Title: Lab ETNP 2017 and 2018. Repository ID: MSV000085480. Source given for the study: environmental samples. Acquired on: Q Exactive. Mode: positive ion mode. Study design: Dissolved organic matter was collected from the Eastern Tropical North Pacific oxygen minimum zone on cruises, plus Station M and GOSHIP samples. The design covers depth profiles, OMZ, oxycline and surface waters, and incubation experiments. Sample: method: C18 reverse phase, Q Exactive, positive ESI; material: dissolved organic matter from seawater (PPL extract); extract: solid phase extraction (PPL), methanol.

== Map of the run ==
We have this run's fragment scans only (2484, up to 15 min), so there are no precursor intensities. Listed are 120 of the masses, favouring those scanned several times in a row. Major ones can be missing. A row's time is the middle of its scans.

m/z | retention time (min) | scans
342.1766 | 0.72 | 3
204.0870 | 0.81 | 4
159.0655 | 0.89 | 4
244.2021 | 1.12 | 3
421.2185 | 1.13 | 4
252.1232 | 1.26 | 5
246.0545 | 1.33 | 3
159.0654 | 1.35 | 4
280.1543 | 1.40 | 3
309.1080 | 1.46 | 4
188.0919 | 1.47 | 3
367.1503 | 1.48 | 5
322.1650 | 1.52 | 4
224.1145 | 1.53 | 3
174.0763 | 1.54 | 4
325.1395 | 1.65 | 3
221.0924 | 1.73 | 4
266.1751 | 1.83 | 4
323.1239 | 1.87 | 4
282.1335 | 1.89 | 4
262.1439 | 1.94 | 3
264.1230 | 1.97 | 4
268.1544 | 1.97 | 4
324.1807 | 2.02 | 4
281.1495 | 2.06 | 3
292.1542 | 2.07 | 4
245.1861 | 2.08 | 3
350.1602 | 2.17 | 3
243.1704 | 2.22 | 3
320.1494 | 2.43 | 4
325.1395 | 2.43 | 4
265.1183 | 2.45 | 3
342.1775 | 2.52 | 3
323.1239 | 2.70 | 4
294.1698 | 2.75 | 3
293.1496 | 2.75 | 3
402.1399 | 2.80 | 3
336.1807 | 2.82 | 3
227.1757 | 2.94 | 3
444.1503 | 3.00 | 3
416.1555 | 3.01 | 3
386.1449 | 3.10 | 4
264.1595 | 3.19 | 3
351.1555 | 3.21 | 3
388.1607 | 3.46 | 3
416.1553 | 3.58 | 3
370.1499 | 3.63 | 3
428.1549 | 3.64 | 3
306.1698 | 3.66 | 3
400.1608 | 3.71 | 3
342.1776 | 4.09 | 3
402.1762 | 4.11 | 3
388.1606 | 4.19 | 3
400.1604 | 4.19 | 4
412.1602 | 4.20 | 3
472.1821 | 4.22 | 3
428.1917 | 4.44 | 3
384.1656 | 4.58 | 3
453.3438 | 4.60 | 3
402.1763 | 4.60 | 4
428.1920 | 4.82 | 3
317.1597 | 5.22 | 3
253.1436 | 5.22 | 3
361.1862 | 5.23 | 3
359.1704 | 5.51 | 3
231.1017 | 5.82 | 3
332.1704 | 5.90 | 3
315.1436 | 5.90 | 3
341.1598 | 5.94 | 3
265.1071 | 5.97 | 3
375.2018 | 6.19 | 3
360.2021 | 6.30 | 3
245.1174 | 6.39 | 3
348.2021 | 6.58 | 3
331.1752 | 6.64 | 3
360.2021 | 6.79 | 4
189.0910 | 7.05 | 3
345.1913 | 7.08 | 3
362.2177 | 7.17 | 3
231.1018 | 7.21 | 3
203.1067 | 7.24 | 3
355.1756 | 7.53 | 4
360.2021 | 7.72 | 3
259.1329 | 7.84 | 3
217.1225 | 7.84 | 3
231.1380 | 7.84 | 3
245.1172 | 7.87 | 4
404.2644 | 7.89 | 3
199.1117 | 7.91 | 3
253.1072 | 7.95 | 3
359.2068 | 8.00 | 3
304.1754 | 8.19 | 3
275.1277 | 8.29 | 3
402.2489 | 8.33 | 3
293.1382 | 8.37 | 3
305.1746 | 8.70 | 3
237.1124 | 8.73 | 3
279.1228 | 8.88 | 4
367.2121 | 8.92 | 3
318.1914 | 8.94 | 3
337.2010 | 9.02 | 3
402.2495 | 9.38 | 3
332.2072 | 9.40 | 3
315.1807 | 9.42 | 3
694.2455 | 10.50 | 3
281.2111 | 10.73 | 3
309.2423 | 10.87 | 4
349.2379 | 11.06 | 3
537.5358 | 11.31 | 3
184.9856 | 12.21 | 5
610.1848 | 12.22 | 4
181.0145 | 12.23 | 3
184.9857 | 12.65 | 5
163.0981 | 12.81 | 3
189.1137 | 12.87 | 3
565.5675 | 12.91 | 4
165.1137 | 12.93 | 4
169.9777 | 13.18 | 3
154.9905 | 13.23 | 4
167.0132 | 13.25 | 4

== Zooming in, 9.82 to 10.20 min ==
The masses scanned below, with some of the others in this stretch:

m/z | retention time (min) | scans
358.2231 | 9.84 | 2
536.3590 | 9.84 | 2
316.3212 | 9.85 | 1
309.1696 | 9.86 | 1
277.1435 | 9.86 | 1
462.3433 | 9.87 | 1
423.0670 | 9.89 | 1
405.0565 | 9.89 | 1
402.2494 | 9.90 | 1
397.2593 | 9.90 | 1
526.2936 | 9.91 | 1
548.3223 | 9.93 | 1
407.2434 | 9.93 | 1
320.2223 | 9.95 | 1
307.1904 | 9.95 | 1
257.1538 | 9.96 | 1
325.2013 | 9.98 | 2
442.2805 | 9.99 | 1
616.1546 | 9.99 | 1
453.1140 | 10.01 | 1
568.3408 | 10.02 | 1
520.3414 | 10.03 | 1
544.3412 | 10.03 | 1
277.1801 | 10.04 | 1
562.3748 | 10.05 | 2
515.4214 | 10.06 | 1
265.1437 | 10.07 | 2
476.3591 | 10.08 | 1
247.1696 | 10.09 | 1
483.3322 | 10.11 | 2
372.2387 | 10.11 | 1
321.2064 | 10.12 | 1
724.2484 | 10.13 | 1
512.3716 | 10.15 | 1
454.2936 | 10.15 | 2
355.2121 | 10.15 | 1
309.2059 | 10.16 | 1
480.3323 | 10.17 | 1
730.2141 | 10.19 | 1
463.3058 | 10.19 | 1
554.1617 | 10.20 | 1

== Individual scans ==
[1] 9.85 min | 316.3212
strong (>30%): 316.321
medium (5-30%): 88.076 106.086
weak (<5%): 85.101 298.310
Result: Ion formula C19H42NO2+; adduct and structure open.
Peaks:
85.101: C6H13+
298.310: C19H40NO+ (loss of H2O)
316.321: C19H42NO2+ (precursor)

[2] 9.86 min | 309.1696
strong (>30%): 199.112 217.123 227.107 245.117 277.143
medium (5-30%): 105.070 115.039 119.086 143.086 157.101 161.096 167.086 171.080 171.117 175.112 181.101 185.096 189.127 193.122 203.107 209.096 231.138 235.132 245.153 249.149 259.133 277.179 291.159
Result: Ion formula C17H25O5+; adduct and structure open.
Peaks:
105.070: C8H9+
115.039: C5H7O3+
119.086: C9H11+
143.086: C11H11+
157.101: C12H13+
161.096: C11H13O+
167.086: C13H11+
171.117: C13H15+
175.112: C12H15O+
181.101: C14H13+
189.127: C13H17O+
193.122: C12H17O2+
199.112: C14H15O+
203.107: C13H15O2+
209.096: C15H13O+
217.123: C14H17O2+ (loss of C3H8O3)
227.107: C15H15O2+
231.138: C15H19O2+ (loss of C2H6O3)
235.132: C14H19O3+ (loss of C3H6O2)
245.117: C15H17O3+
245.153: C16H21O2+ (loss of CH2O2 + H2O)
249.149: C15H21O3+ (loss of C2H4O2)
259.133: C16H19O3+
277.143: C16H21O4+ (loss of CH4O)
291.159: C17H23O4+ (loss of H2O)

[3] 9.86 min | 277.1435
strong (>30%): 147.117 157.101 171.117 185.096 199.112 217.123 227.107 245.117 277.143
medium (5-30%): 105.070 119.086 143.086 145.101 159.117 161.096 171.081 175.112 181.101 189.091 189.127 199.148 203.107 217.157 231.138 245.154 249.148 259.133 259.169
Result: Ion formula C16H21O4+; adduct and structure open.
Peaks:
105.070: C8H9+
119.086: C9H11+
143.086: C11H11+
145.101: C11H13+
147.117: C11H15+
157.101: C12H13+
159.117: C12H15+
161.096: C11H13O+
171.081: C12H11O+
171.117: C13H15+
175.112: C12H15O+
181.101: C14H13+
185.096: C13H13O+ (loss of C3H8O3)
189.091: C12H13O2+ (loss of C4H8O2)
189.127: C13H17O+ (loss of C3H4O3)
199.112: C14H15O+ (loss of C2H6O3)
199.148: C15H19+ (loss of CH2O4)
203.107: C13H15O2+ (loss of C3H6O2)
217.123: C14H17O2+ (loss of C2H4O2)
227.107: C15H15O2+
231.138: C15H19O2+ (loss of CH2O2)
245.117: C15H17O3+ (loss of CH4O)
249.148: C15H21O3+ (loss of CO)
259.133: C16H19O3+ (loss of H2O)
277.143: C16H21O4+ (precursor)

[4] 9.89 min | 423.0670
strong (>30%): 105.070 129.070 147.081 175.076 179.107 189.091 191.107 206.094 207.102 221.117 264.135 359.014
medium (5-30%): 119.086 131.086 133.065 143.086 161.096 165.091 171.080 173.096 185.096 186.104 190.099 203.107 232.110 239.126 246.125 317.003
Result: By mass alone: 143.086 C11H11+, 131.086 C10H11+, 129.070 C10H9+, 119.086 C9H11+, 105.070 C8H9+. Candidate ion formulas, none certain: C17H20BrN4O4+, score 0.17. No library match.

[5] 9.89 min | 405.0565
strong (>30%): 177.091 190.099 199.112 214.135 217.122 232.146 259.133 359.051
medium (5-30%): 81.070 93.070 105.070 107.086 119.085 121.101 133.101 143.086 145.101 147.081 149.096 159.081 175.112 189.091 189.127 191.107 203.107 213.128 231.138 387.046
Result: Mass differences fit H2O to 387.046, CH2O2 to 359.051. By mass alone: 149.096 C10H13O+, 145.101 C11H13+, 143.086 C11H11+, 133.101 C10H13+, 121.101 C9H13+, 119.085 C9H11+, 107.086 C8H11+, 105.070 C8H9+, 93.070 C7H9+, 81.070 C6H9+. No confident formula. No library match.

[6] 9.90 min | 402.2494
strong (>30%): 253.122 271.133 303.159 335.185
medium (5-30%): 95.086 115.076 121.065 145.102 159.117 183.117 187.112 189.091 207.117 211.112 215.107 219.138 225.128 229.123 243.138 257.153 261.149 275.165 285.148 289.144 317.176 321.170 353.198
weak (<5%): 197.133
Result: Ion C20H36NO7+, likely [M+NH4]+ of C20H32O7; structure open.
Peaks:
95.086: C7H11+
115.076: C6H11O2+
121.065: C8H9O+
145.102: C11H13+
159.117: C12H15+
183.117: C14H15+
187.112: C13H15O+
189.091: C12H13O2+
197.133: C15H17+
207.117: C16H15+
211.112: C15H15O+
215.107: C14H15O2+
219.138: C14H19O2+
257.153: C17H21O2+
271.133: C17H19O3+
275.165: C17H23O3+
285.148: C18H21O3+
289.144: C17H21O4+
303.159: C18H23O4+
317.176: C19H25O4+
321.170: C18H25O5+
335.185: C19H27O5+

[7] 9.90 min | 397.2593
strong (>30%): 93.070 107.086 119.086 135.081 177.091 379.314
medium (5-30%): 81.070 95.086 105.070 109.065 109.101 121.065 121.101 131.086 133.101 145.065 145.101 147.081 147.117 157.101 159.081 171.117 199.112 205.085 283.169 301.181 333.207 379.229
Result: By mass alone: 171.117 C13H15+, 157.101 C12H13+, 147.117 C11H15+, 145.101 C11H13+, 135.081 C9H11O+, 133.101 C10H13+, 131.086 C10H11+, 121.101 C9H13+, 121.065 C8H9O+, 119.086 C9H11+, 109.101 C8H13+, 109.065 C7H9O+, 107.086 C8H11+, 105.070 C8H9+, 95.086 C7H11+, 93.070 C7H9+, 81.070 C6H9+. No confident formula. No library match.

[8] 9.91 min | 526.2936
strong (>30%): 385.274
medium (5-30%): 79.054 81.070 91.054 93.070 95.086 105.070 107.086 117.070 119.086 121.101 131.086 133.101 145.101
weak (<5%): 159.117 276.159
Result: Lipid: LPE 22:6 (C27H44NO7P, [M+H]+).
Peaks:
79.054: C6H7+
81.070: C6H9+
91.054: C7H7+
93.070: C7H9+
95.086: C7H11+
105.070: C8H9+
107.086: C8H11+
117.070: C9H9+
119.086: C9H11+
121.101: C9H13+
131.086: C10H11+
133.101: C10H13+
145.101: C11H13+
159.117: C12H15+
276.159: C16H22NO3+
385.274: C25H37O3+

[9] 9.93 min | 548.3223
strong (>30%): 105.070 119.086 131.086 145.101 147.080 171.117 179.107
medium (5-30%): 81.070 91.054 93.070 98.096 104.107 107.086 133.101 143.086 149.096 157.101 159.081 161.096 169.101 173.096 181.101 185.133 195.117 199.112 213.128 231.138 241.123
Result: Ion formula C30H46NO8+; adduct and structure open.
Peaks:
81.070: C6H9+
91.054: C7H7+
93.070: C7H9+
105.070: C8H9+
107.086: C8H11+
119.086: C9H11+
131.086: C10H11+
133.101: C10H13+
143.086: C11H11+
145.101: C11H13+
147.080: C10H11O+
149.096: C10H13O+
157.101: C12H13+
159.081: C11H11O+
161.096: C11H13O+
169.101: C13H13+
171.117: C13H15+
173.096: C12H13O+
179.107: C11H15O2+
181.101: C14H13+
185.133: C14H17+
195.117: C15H15+
199.112: C14H15O+
213.128: C15H17O+
231.138: C15H19O2+
241.123: C16H17O2+

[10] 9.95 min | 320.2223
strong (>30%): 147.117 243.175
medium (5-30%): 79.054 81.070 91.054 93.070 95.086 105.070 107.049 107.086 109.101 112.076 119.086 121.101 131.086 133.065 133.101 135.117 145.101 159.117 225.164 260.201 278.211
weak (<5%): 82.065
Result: Ion formula C19H30NO3+; adduct and structure open.
Peaks:
79.054: C6H7+
81.070: C6H9+
82.065: C5H8N+
91.054: C7H7+
93.070: C7H9+
95.086: C7H11+
105.070: C8H9+
107.049: C7H7O+
107.086: C8H11+
109.101: C8H13+
112.076: C6H10NO+
119.086: C9H11+
121.101: C9H13+
131.086: C10H11+
133.065: C9H9O+
133.101: C10H13+
135.117: C10H15+
145.101: C11H13+
147.117: C11H15+
159.117: C12H15+
225.164: C17H21+
243.175: C17H23O+ (loss of C2H7NO2)
260.201: C17H26NO+ (loss of C2H4O2)
278.211: C17H28NO2+ (loss of C2H2O)

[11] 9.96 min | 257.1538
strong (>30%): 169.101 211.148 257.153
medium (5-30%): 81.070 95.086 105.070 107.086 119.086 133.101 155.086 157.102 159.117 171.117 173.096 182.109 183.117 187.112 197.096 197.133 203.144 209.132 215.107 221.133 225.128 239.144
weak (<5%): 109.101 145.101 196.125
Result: Ion formula C17H21O2+; adduct and structure open.
Peaks:
81.070: C6H9+
95.086: C7H11+
105.070: C8H9+
107.086: C8H11+
109.101: C8H13+
119.086: C9H11+
133.101: C10H13+
145.101: C11H13+
155.086: C12H11+
157.102: C12H13+
159.117: C12H15+ (loss of C5H6O2)
169.101: C13H13+ (loss of C4H8O2)
171.117: C13H15+ (loss of C4H6O2)
173.096: C12H13O+ (loss of C5H8O)
183.117: C14H15+ (loss of C3H6O2)
187.112: C13H15O+ (loss of C4H6O)
197.096: C14H13O+ (loss of C3H8O)
197.133: C15H17+ (loss of C2H4O2)
203.144: C14H19O+ (loss of C3H2O)
209.132: C16H17+ (loss of CH4O2)
211.148: C16H19+ (loss of CH2O2)
215.107: C14H15O2+ (loss of C3H6)
221.133: C17H17+ (loss of 2 H2O)
225.128: C16H17O+ (loss of CH4O)
239.144: C17H19O+ (loss of H2O)
257.153: C17H21O2+ (precursor)

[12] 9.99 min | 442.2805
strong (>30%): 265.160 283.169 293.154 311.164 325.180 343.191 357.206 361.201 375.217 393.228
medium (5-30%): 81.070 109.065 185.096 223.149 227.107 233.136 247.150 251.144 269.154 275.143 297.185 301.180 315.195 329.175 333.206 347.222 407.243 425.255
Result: Ion C23H40NO7+, likely [M+NH4]+ of C23H36O7; structure open.
Peaks:
81.070: C6H9+
109.065: C7H9O+
185.096: C13H13O+
223.149: C17H19+
227.107: C15H15O2+
297.185: C20H25O2+
311.164: C20H23O3+
315.195: C20H27O3+
325.180: C21H25O3+
329.175: C20H25O4+
333.206: C20H29O4+
343.191: C21H27O4+
347.222: C21H31O4+
357.206: C22H29O4+
361.201: C21H29O5+
375.217: C22H31O5+
393.228: C22H33O6+
407.243: C23H35O6+ (loss of H2O + NH3)
425.255: C23H37O7+ (loss of NH3)

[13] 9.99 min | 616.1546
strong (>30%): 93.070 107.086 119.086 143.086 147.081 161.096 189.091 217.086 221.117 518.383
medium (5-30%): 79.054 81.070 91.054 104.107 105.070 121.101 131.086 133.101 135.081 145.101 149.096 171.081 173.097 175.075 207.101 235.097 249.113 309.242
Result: By mass alone: 149.096 C10H13O+, 145.101 C11H13+, 143.086 C11H11+, 135.081 C9H11O+, 133.101 C10H13+, 131.086 C10H11+, 121.101 C9H13+, 119.086 C9H11+, 107.086 C8H11+, 105.070 C8H9+, 104.107 C5H14NO+, 93.070 C7H9+, 91.054 C7H7+, 81.070 C6H9+, 79.054 C6H7+. No confident formula. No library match.

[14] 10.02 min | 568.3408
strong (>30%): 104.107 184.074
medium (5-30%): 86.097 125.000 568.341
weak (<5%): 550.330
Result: lysophosphatidylcholine; LPC 22:6; C30H50NO7P; [M+H]+.
Peaks:
86.097: C5H12N+
104.107: C5H14NO+
125.000: C2H6O4P+
184.074: C5H15NO4P+
550.330: C30H49NO6P+ (loss of H2O)
568.341: C30H51NO7P+ (precursor)

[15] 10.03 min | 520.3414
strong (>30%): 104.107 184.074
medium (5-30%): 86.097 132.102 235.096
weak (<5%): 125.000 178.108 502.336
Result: [M+H]+ of LPC 18:2, C26H50NO7P (rule-based lipid annotation).
Peaks:
86.097: C5H12N+
104.107: C5H14NO+
125.000: C2H6O4P+
132.102: C6H14NO2+
178.108: C7H16NO4+
184.074: C5H15NO4P+
235.096: C13H15O4+

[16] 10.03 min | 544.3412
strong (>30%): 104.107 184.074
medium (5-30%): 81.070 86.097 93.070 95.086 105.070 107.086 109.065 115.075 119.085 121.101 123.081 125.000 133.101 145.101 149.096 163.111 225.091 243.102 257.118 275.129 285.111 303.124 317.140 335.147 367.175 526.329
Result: Fragments are those of a lysophosphatidylcholine. Mass fits LPC 20:4, C28H50NO7P, as [M+H]+. Double-bond position and branching are not determined.
Peaks:
81.070: C6H9+
86.097: C5H12N+
93.070: C7H9+
95.086: C7H11+
104.107: C5H14NO+
105.070: C8H9+
107.086: C8H11+
109.065: C7H9O+
115.075: C6H11O2+
119.085: C9H11+
121.101: C9H13+
123.081: C8H11O+
125.000: C2H6O4P+
133.101: C10H13+
145.101: C11H13+
149.096: C10H13O+
163.111: C11H15O+
184.074: C5H15NO4P+
225.091: C15H13O2+
243.102: C15H15O3+
257.118: C16H17O3+
275.129: C16H19O4+
285.111: C17H17O4+
303.124: C13H22NO5P+•
526.329: C28H49NO6P+ (loss of H2O)

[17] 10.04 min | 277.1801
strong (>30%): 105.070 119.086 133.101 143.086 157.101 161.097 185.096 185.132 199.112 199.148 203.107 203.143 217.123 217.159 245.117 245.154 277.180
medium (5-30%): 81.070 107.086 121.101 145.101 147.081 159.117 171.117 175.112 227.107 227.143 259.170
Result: Ion formula C17H25O3+; adduct and structure open.
Peaks:
81.070: C6H9+
105.070: C8H9+
107.086: C8H11+
119.086: C9H11+
121.101: C9H13+
133.101: C10H13+
143.086: C11H11+
145.101: C11H13+
147.081: C10H11O+
157.101: C12H13+
159.117: C12H15+
161.097: C11H13O+
171.117: C13H15+
175.112: C12H15O+
185.132: C14H17+ (loss of C3H8O3)
199.112: C14H15O+
199.148: C15H19+ (loss of C2H6O3)
203.107: C13H15O2+ (loss of C4H10O)
203.143: C14H19O+ (loss of C3H6O2)
217.123: C14H17O2+ (loss of C3H8O)
217.159: C15H21O+ (loss of C2H4O2)
227.143: C16H19O+
245.154: C16H21O2+ (loss of CH4O)
259.170: C17H23O2+ (loss of H2O)
277.180: C17H25O3+ (precursor)

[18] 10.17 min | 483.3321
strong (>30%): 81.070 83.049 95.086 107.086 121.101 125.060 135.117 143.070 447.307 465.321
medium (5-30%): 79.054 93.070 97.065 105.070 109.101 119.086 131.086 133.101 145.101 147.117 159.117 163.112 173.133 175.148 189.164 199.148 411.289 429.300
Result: Ion formula C27H47O7+; adduct and structure open.
Peaks:
79.054: C6H7+
81.070: C6H9+
83.049: C5H7O+
93.070: C7H9+
95.086: C7H11+
97.065: C6H9O+
105.070: C8H9+
107.086: C8H11+
109.101: C8H13+
119.086: C9H11+
121.101: C9H13+
125.060: C7H9O2+
131.086: C10H11+
133.101: C10H13+
135.117: C10H15+
143.070: C7H11O3+
145.101: C11H13+
147.117: C11H15+
159.117: C12H15+
163.112: C11H15O+
173.133: C13H17+
175.148: C13H19+
189.164: C14H21+
199.148: C15H19+
411.289: C27H39O3+
429.300: C27H41O4+ (loss of 3 H2O)
465.321: C27H45O6+ (loss of H2O)

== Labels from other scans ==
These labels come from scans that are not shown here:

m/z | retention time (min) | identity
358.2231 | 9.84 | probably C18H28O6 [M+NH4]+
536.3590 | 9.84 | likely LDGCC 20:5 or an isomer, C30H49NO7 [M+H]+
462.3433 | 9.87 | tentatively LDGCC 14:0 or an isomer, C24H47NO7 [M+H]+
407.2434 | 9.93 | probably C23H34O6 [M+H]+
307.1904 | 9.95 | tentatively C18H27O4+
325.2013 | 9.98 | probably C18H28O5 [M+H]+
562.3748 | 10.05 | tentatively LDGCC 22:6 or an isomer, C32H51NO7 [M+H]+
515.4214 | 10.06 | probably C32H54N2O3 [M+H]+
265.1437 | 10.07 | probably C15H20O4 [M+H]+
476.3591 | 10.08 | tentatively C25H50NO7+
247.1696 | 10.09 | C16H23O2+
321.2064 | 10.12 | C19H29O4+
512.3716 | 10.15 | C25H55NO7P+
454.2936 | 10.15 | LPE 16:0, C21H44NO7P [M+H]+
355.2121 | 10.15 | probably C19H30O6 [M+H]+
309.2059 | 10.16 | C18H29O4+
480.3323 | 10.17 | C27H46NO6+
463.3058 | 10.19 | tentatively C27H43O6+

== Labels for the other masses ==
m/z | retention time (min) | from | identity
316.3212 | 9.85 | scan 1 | C19H42NO2+
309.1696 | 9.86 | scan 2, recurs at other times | C17H25O5+ (perhaps background, or a peak's tail)
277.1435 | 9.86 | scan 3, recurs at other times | C16H21O4+ (perhaps background, or a peak's tail)
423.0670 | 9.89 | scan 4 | unknown
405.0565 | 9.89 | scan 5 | unknown
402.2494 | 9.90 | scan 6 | probably C20H32O7 [M+NH4]+
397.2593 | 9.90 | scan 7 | unknown
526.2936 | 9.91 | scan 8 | LPE 22:6, C27H44NO7P [M+H]+
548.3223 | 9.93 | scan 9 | C30H46NO8+
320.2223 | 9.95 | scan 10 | C19H30NO3+
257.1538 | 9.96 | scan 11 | C17H21O2+
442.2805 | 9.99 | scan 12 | probably C23H36O7 [M+NH4]+
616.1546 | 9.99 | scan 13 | unknown
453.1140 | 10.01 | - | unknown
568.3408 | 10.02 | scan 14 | LPC 22:6, C30H50NO7P [M+H]+
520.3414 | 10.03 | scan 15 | LPC 18:2, C26H50NO7P [M+H]+
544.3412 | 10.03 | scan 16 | LPC 20:4, C28H50NO7P [M+H]+
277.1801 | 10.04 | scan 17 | C17H25O3+
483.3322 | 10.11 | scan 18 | C27H47O7+
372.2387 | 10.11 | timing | probably [M+NH4]+ of the molecule that gives 355.2121 (C19H30O6)
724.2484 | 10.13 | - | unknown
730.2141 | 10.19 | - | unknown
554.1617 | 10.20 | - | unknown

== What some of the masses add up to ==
- At 10.15 min, 2 masses probably come from one molecule, C19H30O6: 355.2121 [M+H]+ and 372.2387 [M+NH4]+.